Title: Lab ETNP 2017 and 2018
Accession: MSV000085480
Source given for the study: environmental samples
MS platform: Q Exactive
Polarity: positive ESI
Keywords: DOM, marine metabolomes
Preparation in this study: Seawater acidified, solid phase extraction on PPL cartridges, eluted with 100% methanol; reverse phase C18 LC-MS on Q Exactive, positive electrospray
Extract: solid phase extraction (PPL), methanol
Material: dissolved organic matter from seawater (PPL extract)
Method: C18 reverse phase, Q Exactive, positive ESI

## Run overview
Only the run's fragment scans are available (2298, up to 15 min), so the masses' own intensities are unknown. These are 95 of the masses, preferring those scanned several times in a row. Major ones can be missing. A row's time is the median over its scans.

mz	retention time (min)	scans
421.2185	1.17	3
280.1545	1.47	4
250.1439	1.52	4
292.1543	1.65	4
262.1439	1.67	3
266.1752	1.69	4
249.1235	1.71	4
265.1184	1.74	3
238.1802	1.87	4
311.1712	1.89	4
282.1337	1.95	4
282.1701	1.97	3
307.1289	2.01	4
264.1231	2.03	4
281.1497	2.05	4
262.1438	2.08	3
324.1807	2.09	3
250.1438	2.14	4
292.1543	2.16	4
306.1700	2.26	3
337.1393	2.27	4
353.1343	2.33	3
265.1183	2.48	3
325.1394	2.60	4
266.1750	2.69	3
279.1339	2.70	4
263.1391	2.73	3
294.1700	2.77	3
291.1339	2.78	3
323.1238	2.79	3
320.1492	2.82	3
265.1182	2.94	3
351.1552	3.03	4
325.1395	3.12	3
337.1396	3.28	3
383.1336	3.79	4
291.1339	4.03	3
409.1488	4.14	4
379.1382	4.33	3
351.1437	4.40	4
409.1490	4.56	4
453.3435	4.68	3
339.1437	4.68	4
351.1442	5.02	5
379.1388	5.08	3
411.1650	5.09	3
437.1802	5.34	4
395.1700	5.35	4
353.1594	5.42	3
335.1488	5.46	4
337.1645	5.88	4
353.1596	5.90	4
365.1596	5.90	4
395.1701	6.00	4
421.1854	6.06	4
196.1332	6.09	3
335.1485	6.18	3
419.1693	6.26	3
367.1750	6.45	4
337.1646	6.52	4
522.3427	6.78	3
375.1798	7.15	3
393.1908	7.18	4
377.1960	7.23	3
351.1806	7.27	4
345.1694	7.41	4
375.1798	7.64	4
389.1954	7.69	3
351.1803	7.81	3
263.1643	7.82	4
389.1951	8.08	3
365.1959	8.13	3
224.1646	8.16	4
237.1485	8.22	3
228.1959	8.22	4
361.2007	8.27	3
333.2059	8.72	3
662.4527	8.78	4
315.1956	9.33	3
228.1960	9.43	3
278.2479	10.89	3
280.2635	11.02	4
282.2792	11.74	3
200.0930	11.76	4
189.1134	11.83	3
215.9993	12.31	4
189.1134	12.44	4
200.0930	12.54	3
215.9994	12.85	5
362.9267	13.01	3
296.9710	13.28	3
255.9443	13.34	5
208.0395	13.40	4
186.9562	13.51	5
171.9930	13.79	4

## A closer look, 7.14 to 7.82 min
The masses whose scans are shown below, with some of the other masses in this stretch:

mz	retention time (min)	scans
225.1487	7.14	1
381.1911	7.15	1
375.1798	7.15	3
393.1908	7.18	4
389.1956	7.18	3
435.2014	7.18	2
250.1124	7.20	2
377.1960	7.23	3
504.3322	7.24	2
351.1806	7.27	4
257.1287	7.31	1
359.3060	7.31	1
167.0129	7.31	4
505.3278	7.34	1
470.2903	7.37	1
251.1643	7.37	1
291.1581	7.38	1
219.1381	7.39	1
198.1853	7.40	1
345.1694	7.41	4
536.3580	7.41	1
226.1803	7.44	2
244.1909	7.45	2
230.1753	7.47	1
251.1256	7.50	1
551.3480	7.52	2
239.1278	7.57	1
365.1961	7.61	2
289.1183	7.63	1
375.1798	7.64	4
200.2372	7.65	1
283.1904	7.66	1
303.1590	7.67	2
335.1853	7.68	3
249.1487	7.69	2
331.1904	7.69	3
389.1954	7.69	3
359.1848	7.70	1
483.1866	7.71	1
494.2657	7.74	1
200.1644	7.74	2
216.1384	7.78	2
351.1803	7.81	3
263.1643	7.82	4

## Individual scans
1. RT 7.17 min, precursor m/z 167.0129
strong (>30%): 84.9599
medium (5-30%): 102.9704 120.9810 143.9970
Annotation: Likely inorganic or metal-containing ion.

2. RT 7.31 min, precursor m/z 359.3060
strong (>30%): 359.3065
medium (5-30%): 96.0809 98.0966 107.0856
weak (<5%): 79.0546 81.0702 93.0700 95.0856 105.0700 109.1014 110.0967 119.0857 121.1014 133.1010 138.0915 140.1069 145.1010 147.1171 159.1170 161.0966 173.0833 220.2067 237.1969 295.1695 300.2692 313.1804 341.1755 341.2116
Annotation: Tentative formulas, best first: C23H39N2O+ 0.58. The first would be C23H38N2O as [M+H]+. If C23H39N2O+: assigned product ions: 300.2692 C21H34N+, 237.1969 C14H25N2O+, 220.2067 C15H26N+, 161.0966 C11H13O+, 159.1170 C12H15+, 147.1171 C11H15+, 145.1010 C11H13+, 140.1069 C8H14NO+, 138.0915 C8H12NO+, 133.1010 C10H13+, 121.1014 C9H13+, 119.0857 C9H11+, 110.0967 C7H12N+, 109.1014 C8H13+, 107.0856 C8H11+, 105.0700 C8H9+, 98.0966 C6H12N+, 96.0809 C6H10N+, 95.0856 C7H11+, 93.0700 C7H9+, 81.0702 C6H9+, 79.0546 C6H7+. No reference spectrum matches.

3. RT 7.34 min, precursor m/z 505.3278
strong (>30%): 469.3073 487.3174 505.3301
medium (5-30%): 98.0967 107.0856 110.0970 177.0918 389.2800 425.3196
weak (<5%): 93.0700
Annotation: C28H45N2O6+; most likely C28H44N2O6 as [M+H]+. No structure assigned.
Peaks: 93.0700 C7H9+; 98.0967 C6H12N+; 107.0856 C8H11+; 110.0970 C7H12N+; 177.0918 C11H13O2+; 389.2800 C23H37N2O3+; 469.3073 C28H41N2O4+ (2 H2O lost); 487.3174 C28H43N2O5+ (H2O lost); 505.3301 C28H45N2O6+ precursor

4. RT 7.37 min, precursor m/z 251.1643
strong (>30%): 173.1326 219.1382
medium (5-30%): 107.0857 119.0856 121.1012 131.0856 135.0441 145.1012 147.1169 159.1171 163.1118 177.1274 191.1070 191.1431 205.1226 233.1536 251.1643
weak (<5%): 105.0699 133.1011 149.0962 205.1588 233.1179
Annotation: C15H23O3+; most likely C15H22O3 as [M+H]+. No structure assigned.
Peaks: 105.0699 C8H9+; 107.0857 C8H11+; 119.0856 C9H11+; 121.1012 C9H13+; 131.0856 C10H11+; 133.1011 C10H13+; 135.0441 C8H7O2+; 145.1012 C11H13+; 147.1169 C11H15+; 149.0962 C10H13O+; 159.1171 C12H15+ (C3H8O3 lost); 163.1118 C11H15O+ (C4H8O2 lost); 173.1326 C13H17+ (C2H6O3 lost); 177.1274 C12H17O+ (C3H6O2 lost); 191.1070 C12H15O2+ (C3H8O lost); 191.1431 C13H19O+ (C2H4O2 lost); 205.1226 C13H17O2+ (C2H6O lost); 205.1588 C14H21O+ (CH2O2 lost); 219.1382 C14H19O2+ (CH4O lost); 233.1536 C15H21O2+ (H2O lost); 251.1643 C15H23O3+ precursor

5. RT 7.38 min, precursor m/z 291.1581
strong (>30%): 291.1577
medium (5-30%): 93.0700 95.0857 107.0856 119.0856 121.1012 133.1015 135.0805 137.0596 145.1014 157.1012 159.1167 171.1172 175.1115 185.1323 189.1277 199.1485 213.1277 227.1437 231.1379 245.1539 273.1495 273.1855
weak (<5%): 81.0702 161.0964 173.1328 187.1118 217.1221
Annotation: Composition C17H23O4+; not identified further.
Peaks: 81.0702 C6H9+; 93.0700 C7H9+; 95.0857 C7H11+; 107.0856 C8H11+; 119.0856 C9H11+; 121.1012 C9H13+; 133.1015 C10H13+; 135.0805 C9H11O+; 137.0596 C8H9O2+; 145.1014 C11H13+; 157.1012 C12H13+; 159.1167 C12H15+; 161.0964 C11H13O+; 171.1172 C13H15+; 173.1328 C13H17+; 175.1115 C12H15O+; 185.1323 C14H17+; 187.1118 C13H15O+; 189.1277 C13H17O+; 199.1485 C15H19+ (C2H4O4 lost); 213.1277 C15H17O+ (C2H6O3 lost); 217.1221 C14H17O2+ (C3H6O2 lost); 227.1437 C16H19O+ (CH2O2 + H2O lost); 231.1379 C15H19O2+ (C2H4O2 lost); 245.1539 C16H21O2+ (CH2O2 lost); 273.1495 C17H21O3+ (H2O lost); 291.1577 C17H23O4+ precursor

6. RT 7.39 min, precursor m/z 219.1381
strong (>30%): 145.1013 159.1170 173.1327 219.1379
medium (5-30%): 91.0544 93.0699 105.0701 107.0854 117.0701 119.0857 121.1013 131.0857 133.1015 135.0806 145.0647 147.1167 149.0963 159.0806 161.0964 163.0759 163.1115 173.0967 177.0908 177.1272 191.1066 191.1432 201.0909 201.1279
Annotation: Composition C14H19O2+; not identified further.
Peaks: 91.0544 C7H7+; 93.0699 C7H9+; 105.0701 C8H9+; 107.0854 C8H11+; 117.0701 C9H9+; 119.0857 C9H11+; 121.1013 C9H13+ (C5H6O2 lost); 131.0857 C10H11+ (C4H8O2 lost); 133.1015 C10H13+ (C4H6O2 lost); 135.0806 C9H11O+ (C5H8O lost); 145.0647 C10H9O+ (C4H10O lost); 145.1013 C11H13+ (C3H6O2 lost); 147.1167 C11H15+ (C3H4O2 lost); 149.0963 C10H13O+ (C4H6O lost); 159.0806 C11H11O+ (C3H8O lost); 159.1170 C12H15+ (C2H4O2 lost); 161.0964 C11H13O+ (C3H6O lost); 163.0759 C10H11O2+ (C4H8 lost); 163.1115 C11H15O+ (C3H4O lost); 173.0967 C12H13O+ (C2H6O lost); 173.1327 C13H17+ (CH2O2 lost); 177.0908 C11H13O2+ (C3H6 lost); 177.1272 C12H17O+ (C2H2O lost); 191.1066 C12H15O2+ (C2H4 lost); 191.1432 C13H19O+ (CO lost); 201.1279 C14H17O+ (H2O lost); 219.1379 C14H19O2+ precursor

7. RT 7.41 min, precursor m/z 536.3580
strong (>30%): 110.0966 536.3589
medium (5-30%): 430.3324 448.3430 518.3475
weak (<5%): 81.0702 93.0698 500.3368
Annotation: Composition C30H50NO7+; not identified further.
Peaks: 81.0702 C6H9+; 93.0698 C7H9+; 110.0966 C7H12N+; 430.3324 C27H44NO3+; 448.3430 C27H46NO4+ (C3H4O3 lost); 500.3368 C30H46NO5+ (2 H2O lost); 518.3475 C30H48NO6+ (H2O lost); 536.3589 C30H50NO7+ precursor

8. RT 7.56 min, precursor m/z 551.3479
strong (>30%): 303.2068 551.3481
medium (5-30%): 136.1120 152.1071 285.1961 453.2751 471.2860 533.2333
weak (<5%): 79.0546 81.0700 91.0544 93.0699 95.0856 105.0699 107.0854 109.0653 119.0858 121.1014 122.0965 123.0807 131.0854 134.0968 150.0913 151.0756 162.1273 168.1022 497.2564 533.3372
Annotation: Composition C33H47N2O5+; not identified further.
Peaks: 79.0546 C6H7+; 81.0700 C6H9+; 91.0544 C7H7+; 93.0699 C7H9+; 95.0856 C7H11+; 105.0699 C8H9+; 107.0854 C8H11+; 109.0653 C7H9O+; 119.0858 C9H11+; 121.1014 C9H13+; 122.0965 C8H12N+; 123.0807 C8H11O+; 131.0854 C10H11+; 134.0968 C9H12N+; 136.1120 C9H14N+; 150.0913 C9H12NO+; 151.0756 C9H11O2+; 152.1071 C9H14NO+; 162.1273 C11H16N+; 168.1022 C9H14NO2+; 285.1961 C18H25N2O+; 303.2068 C18H27N2O2+; 453.2751 C27H37N2O4+ (C6H10O lost); 471.2860 C27H39N2O5+ (C6H8 lost); 533.3372 C33H45N2O4+ (H2O lost); 551.3481 C33H47N2O5+ precursor

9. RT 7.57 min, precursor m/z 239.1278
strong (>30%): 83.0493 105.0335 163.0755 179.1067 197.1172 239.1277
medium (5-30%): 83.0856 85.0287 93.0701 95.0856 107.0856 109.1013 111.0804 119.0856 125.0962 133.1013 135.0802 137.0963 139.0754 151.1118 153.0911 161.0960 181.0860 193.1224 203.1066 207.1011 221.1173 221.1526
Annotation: C13H19O4+; most likely C13H18O4 as [M+H]+. No structure assigned.
Peaks: 83.0493 C5H7O+; 83.0856 C6H11+; 85.0287 C4H5O2+; 93.0701 C7H9+; 95.0856 C7H11+; 105.0335 C7H5O+; 107.0856 C8H11+; 109.1013 C8H13+; 111.0804 C7H11O+; 119.0856 C9H11+; 125.0962 C8H13O+; 133.1013 C10H13+; 135.0802 C9H11O+; 137.0963 C9H13O+; 139.0754 C8H11O2+; 151.1118 C10H15O+ (C3H4O3 lost); 153.0911 C9H13O2+ (C4H6O2 lost); 161.0960 C11H13O+ (C2H6O3 lost); 163.0755 C10H11O2+ (C3H8O2 lost); 179.1067 C11H15O2+ (C2H4O2 lost); 181.0860 C10H13O3+ (C3H6O lost); 193.1224 C12H17O2+ (CH2O2 lost); 197.1172 C11H17O3+ (C2H2O lost); 203.1066 C13H15O2+ (2 H2O lost); 207.1011 C12H15O3+ (CH4O lost); 221.1173 C13H17O3+ (H2O lost); 239.1277 C13H19O4+ precursor

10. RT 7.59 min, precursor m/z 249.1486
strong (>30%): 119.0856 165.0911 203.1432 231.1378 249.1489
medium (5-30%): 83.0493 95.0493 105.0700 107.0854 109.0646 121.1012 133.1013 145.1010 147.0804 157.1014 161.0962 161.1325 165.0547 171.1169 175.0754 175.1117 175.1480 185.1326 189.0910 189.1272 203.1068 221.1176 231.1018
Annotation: C15H21O3+; most likely C15H20O3 as [M+H]+. No structure assigned.
Peaks: 83.0493 C5H7O+; 95.0493 C6H7O+; 105.0700 C8H9+; 107.0854 C8H11+; 109.0646 C7H9O+; 119.0856 C9H11+; 121.1012 C9H13+; 133.1013 C10H13+; 145.1010 C11H13+; 147.0804 C10H11O+; 157.1014 C12H13+ (C3H8O3 lost); 161.0962 C11H13O+ (C4H8O2 lost); 161.1325 C12H17+ (C3H4O3 lost); 165.0547 C9H9O3+ (C6H12 lost); 165.0911 C10H13O2+ (C5H8O lost); 171.1169 C13H15+ (C2H6O3 lost); 175.0754 C11H11O2+ (C4H10O lost); 175.1117 C12H15O+ (C3H6O2 lost); 175.1480 C13H19+ (C2H2O3 lost); 185.1326 C14H17+ (CH2O2 + H2O lost); 189.0910 C12H13O2+ (C3H8O lost); 189.1272 C13H17O+ (C2H4O2 lost); 203.1068 C13H15O2+ (C2H6O lost); 203.1432 C14H19O+ (CH2O2 lost); 221.1176 C13H17O3+ (C2H4 lost); 231.1378 C15H19O2+ (H2O lost); 249.1489 C15H21O3+ precursor

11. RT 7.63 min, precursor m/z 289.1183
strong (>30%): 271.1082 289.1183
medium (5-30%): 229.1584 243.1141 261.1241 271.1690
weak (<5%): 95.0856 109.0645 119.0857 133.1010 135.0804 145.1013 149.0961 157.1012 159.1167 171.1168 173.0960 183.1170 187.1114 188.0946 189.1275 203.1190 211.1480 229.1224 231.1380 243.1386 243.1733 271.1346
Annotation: C15H17N2O4+; most likely C15H16N2O4 as [M+H]+. No structure assigned.
Peaks: 95.0856 C7H11+; 109.0645 C7H9O+; 119.0857 C9H11+; 133.1010 C10H13+; 135.0804 C9H11O+; 145.1013 C11H13+; 149.0961 C10H13O+; 157.1012 C12H13+; 159.1167 C12H15+; 171.1168 C13H15+; 173.0960 C12H13O+; 183.1170 C14H15+; 187.1114 C13H15O+; 188.0946 C11H12N2O+•; 189.1275 C13H17O+ (C2N2O3 lost); 203.1190 C12H15N2O+ (C3H2O3 lost); 261.1241 C14H17N2O3+ (CO lost); 271.1082 C15H15N2O3+ (H2O lost); 289.1183 C15H17N2O4+ precursor

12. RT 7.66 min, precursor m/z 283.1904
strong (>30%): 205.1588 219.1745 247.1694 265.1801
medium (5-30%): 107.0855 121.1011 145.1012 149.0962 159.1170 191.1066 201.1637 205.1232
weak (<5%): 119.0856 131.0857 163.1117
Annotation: C16H27O4+; most likely C16H26O4 as [M+H]+. No structure assigned.
Peaks: 107.0855 C8H11+; 119.0856 C9H11+; 121.1011 C9H13+; 131.0857 C10H11+; 145.1012 C11H13+; 149.0962 C10H13O+; 163.1117 C11H15O+; 201.1637 C15H21+; 205.1232 C13H17O2+; 205.1588 C14H21O+ (C2H6O3 lost); 219.1745 C15H23O+ (CH2O2 + H2O lost); 247.1694 C16H23O2+ (2 H2O lost); 265.1801 C16H25O3+ (H2O lost)

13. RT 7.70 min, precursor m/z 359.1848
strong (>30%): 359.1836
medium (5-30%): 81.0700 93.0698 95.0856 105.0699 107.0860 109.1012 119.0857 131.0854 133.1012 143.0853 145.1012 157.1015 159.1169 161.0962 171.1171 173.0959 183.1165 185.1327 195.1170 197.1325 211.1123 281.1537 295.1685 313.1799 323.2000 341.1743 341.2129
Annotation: Composition C21H27O5+; not identified further.
Peaks: 81.0700 C6H9+; 93.0698 C7H9+; 95.0856 C7H11+; 105.0699 C8H9+; 107.0860 C8H11+; 109.1012 C8H13+; 119.0857 C9H11+; 131.0854 C10H11+; 133.1012 C10H13+; 143.0853 C11H11+; 145.1012 C11H13+; 157.1015 C12H13+; 159.1169 C12H15+; 161.0962 C11H13O+; 171.1171 C13H15+; 173.0959 C12H13O+; 183.1165 C14H15+; 185.1327 C14H17+; 195.1170 C15H15+; 197.1325 C15H17+; 211.1123 C15H15O+; 281.1537 C19H21O2+ (C2H6O3 lost); 295.1685 C20H23O2+ (CH2O2 + H2O lost); 313.1799 C20H25O3+ (CH2O2 lost); 341.1743 C21H25O4+ (H2O lost); 359.1836 C21H27O5+ precursor

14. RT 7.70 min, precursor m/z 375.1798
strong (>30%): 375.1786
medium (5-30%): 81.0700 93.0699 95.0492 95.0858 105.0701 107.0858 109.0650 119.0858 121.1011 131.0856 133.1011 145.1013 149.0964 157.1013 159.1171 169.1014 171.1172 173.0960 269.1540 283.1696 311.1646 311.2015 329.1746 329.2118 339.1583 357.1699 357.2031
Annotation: Composition C21H27O6+; not identified further.
Peaks: 81.0700 C6H9+; 93.0699 C7H9+; 95.0492 C6H7O+; 95.0858 C7H11+; 105.0701 C8H9+; 107.0858 C8H11+; 109.0650 C7H9O+; 119.0858 C9H11+; 121.1011 C9H13+; 131.0856 C10H11+; 133.1011 C10H13+; 145.1013 C11H13+; 149.0964 C10H13O+; 157.1013 C12H13+; 159.1171 C12H15+; 169.1014 C13H13+; 171.1172 C13H15+; 173.0960 C12H13O+; 269.1540 C18H21O2+; 283.1696 C19H23O2+ (C2H4O4 lost); 311.1646 C20H23O3+ (CH2O2 + H2O lost); 329.1746 C20H25O4+ (CH2O2 lost); 339.1583 C21H23O4+ (2 H2O lost); 357.1699 C21H25O5+ (H2O lost); 375.1786 C21H27O6+ precursor

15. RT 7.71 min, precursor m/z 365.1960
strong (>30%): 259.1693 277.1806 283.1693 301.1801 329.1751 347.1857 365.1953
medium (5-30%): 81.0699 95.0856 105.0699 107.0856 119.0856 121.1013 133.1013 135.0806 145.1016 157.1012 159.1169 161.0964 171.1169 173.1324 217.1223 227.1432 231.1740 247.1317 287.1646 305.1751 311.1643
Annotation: C20H29O6+; most likely C20H28O6 as [M+H]+. No structure assigned.
Peaks: 81.0699 C6H9+; 95.0856 C7H11+; 105.0699 C8H9+; 107.0856 C8H11+; 119.0856 C9H11+; 121.1013 C9H13+; 133.1013 C10H13+; 135.0806 C9H11O+; 145.1016 C11H13+; 157.1012 C12H13+; 159.1169 C12H15+; 161.0964 C11H13O+; 171.1169 C13H15+; 173.1324 C13H17+; 217.1223 C14H17O2+; 227.1432 C16H19O+; 231.1740 C16H23O+; 259.1693 C17H23O2+; 277.1806 C17H25O3+ (C3H4O3 lost); 283.1693 C19H23O2+; 287.1646 C18H23O3+ (C2H6O3 lost); 301.1801 C19H25O3+ (CH2O2 + H2O lost); 305.1751 C18H25O4+ (C2H4O2 lost); 311.1643 C20H23O3+ (3 H2O lost); 329.1751 C20H25O4+ (2 H2O lost); 347.1857 C20H27O5+ (H2O lost); 365.1953 C20H29O6+ precursor

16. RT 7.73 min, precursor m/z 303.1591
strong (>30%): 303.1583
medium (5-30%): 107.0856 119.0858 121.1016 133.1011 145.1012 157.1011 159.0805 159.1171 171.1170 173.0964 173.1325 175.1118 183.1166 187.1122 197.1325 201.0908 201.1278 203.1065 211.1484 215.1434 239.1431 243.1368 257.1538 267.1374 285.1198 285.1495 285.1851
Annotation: Composition C18H23O4+; not identified further.
Peaks: 107.0856 C8H11+; 119.0858 C9H11+; 121.1016 C9H13+; 133.1011 C10H13+; 145.1012 C11H13+; 157.1011 C12H13+; 159.0805 C11H11O+; 159.1171 C12H15+; 171.1170 C13H15+; 173.0964 C12H13O+; 173.1325 C13H17+; 175.1118 C12H15O+; 183.1166 C14H15+; 187.1122 C13H15O+; 197.1325 C15H17+; 201.0908 C13H13O2+; 201.1278 C14H17O+; 203.1065 C13H15O2+; 211.1484 C16H19+ (C2H4O4 lost); 215.1434 C15H19O+ (C3H4O3 lost); 239.1431 C17H19O+ (CH2O2 + H2O lost); 257.1538 C17H21O2+ (CH2O2 lost); 267.1374 C18H19O2+ (2 H2O lost); 285.1495 C18H21O3+ (H2O lost); 303.1583 C18H23O4+ precursor

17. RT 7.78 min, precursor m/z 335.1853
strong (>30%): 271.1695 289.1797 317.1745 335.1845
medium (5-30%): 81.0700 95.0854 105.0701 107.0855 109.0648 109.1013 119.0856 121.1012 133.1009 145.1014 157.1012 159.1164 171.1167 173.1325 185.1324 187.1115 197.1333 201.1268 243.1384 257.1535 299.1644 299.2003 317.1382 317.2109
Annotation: Composition C19H27O5+; not identified further.
Peaks: 81.0700 C6H9+; 95.0854 C7H11+; 105.0701 C8H9+; 107.0855 C8H11+; 109.0648 C7H9O+; 109.1013 C8H13+; 119.0856 C9H11+; 121.1012 C9H13+; 133.1009 C10H13+; 145.1014 C11H13+; 157.1012 C12H13+; 159.1164 C12H15+; 171.1167 C13H15+; 173.1325 C13H17+; 185.1324 C14H17+; 187.1115 C13H15O+; 197.1333 C15H17+; 201.1268 C14H17O+; 243.1384 C16H19O2+ (C3H8O3 lost); 257.1535 C17H21O2+ (C2H6O3 lost); 271.1695 C18H23O2+ (CH2O2 + H2O lost); 289.1797 C18H25O3+ (CH2O2 lost); 299.1644 C19H23O3+ (2 H2O lost); 317.1745 C19H25O4+ (H2O lost); 335.1845 C19H27O5+ precursor

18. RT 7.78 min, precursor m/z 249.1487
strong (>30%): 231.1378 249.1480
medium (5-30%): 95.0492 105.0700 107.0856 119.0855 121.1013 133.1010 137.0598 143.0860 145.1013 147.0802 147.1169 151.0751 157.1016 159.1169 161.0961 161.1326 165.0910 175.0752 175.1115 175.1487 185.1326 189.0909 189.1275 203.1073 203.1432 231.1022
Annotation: C15H21O3+; most likely C15H20O3 as [M+H]+. No structure assigned.
Peaks: 95.0492 C6H7O+; 105.0700 C8H9+; 107.0856 C8H11+; 119.0855 C9H11+; 121.1013 C9H13+; 133.1010 C10H13+; 137.0598 C8H9O2+; 143.0860 C11H11+; 145.1013 C11H13+; 147.0802 C10H11O+; 147.1169 C11H15+; 151.0751 C9H11O2+ (C6H10O lost); 157.1016 C12H13+ (C3H8O3 lost); 159.1169 C12H15+ (C3H6O3 lost); 161.0961 C11H13O+ (C4H8O2 lost); 161.1326 C12H17+ (C3H4O3 lost); 165.0910 C10H13O2+ (C5H8O lost); 175.0752 C11H11O2+ (C4H10O lost); 175.1115 C12H15O+ (C3H6O2 lost); 175.1487 C13H19+ (C2H2O3 lost); 185.1326 C14H17+ (CH2O2 + H2O lost); 189.0909 C12H13O2+ (C3H8O lost); 189.1275 C13H17O+ (C2H4O2 lost); 203.1073 C13H15O2+ (C2H6O lost); 203.1432 C14H19O+ (CH2O2 lost); 231.1378 C15H19O2+ (H2O lost); 249.1480 C15H21O3+ precursor

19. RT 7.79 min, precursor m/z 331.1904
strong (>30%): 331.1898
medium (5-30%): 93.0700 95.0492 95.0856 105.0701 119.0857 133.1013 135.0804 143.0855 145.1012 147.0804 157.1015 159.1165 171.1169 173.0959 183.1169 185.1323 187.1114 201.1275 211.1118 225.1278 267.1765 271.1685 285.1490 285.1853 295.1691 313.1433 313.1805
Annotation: Composition C20H27O4+; not identified further.
Peaks: 93.0700 C7H9+; 95.0492 C6H7O+; 95.0856 C7H11+; 105.0701 C8H9+; 119.0857 C9H11+; 133.1013 C10H13+; 135.0804 C9H11O+; 143.0855 C11H11+; 145.1012 C11H13+; 147.0804 C10H11O+; 157.1015 C12H13+; 159.1165 C12H15+; 171.1169 C13H15+; 173.0959 C12H13O+; 183.1169 C14H15+; 185.1323 C14H17+; 187.1114 C13H15O+; 201.1275 C14H17O+; 211.1118 C15H15O+; 225.1278 C16H17O+; 285.1490 C18H21O3+ (C2H6O lost); 285.1853 C19H25O2+ (CH2O2 lost); 295.1691 C20H23O2+ (2 H2O lost); 313.1805 C20H25O3+ (H2O lost); 331.1898 C20H27O4+ precursor

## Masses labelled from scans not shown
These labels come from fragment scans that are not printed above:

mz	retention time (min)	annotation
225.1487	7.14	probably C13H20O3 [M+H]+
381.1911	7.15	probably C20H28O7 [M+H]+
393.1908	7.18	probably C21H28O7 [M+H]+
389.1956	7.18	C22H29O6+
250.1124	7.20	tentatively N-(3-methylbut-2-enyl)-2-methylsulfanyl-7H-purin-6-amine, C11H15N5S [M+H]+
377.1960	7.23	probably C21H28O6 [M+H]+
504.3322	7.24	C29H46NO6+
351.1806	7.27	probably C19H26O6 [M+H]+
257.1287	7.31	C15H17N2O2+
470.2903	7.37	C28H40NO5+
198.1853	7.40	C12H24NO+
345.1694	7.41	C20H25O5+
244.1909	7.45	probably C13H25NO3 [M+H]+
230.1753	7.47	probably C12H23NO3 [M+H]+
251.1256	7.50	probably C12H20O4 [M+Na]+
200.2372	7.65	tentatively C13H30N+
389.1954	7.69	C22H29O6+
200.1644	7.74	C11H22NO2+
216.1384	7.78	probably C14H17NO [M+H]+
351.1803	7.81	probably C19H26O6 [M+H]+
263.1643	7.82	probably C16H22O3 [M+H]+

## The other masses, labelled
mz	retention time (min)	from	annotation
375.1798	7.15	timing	probably [M+H-H2O]+ of the molecule that gives 393.1908 (C21H28O7)
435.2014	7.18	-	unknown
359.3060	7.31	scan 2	unknown
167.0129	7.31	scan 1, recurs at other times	probably an inorganic or metal-containing ion (perhaps background, or a peak's tail)
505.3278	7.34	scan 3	probably C28H44N2O6 [M+H]+
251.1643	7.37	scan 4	probably C15H22O3 [M+H]+
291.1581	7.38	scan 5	C17H23O4+
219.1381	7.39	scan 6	C14H19O2+
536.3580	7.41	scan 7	C30H50NO7+
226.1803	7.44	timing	probably [M+H-H2O]+ of the molecule that gives 244.1909 (C13H25NO3)
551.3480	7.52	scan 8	C33H47N2O5+
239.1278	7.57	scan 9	probably C13H18O4 [M+H]+
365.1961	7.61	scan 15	probably C20H28O6 [M+H]+
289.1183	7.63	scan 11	probably C15H16N2O4 [M+H]+
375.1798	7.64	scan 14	C21H27O6+
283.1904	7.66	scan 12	probably C16H26O4 [M+H]+
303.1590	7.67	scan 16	C18H23O4+
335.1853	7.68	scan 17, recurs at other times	C19H27O5+ (perhaps background, or a peak's tail)
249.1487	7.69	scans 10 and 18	probably C15H20O3 [M+H]+
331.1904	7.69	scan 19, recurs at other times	C20H27O4+ (perhaps background, or a peak's tail)
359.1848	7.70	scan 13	C21H27O5+
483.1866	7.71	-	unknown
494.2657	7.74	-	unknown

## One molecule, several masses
- At 7.18 min, 2 masses probably come from one molecule, C21H28O7: 393.1908 [M+H]+ and 375.1798 [M+H-H2O]+.
- At 7.45 min, 2 masses probably come from one molecule, C13H25NO3: 244.1909 [M+H]+ and 226.1803 [M+H-H2O]+.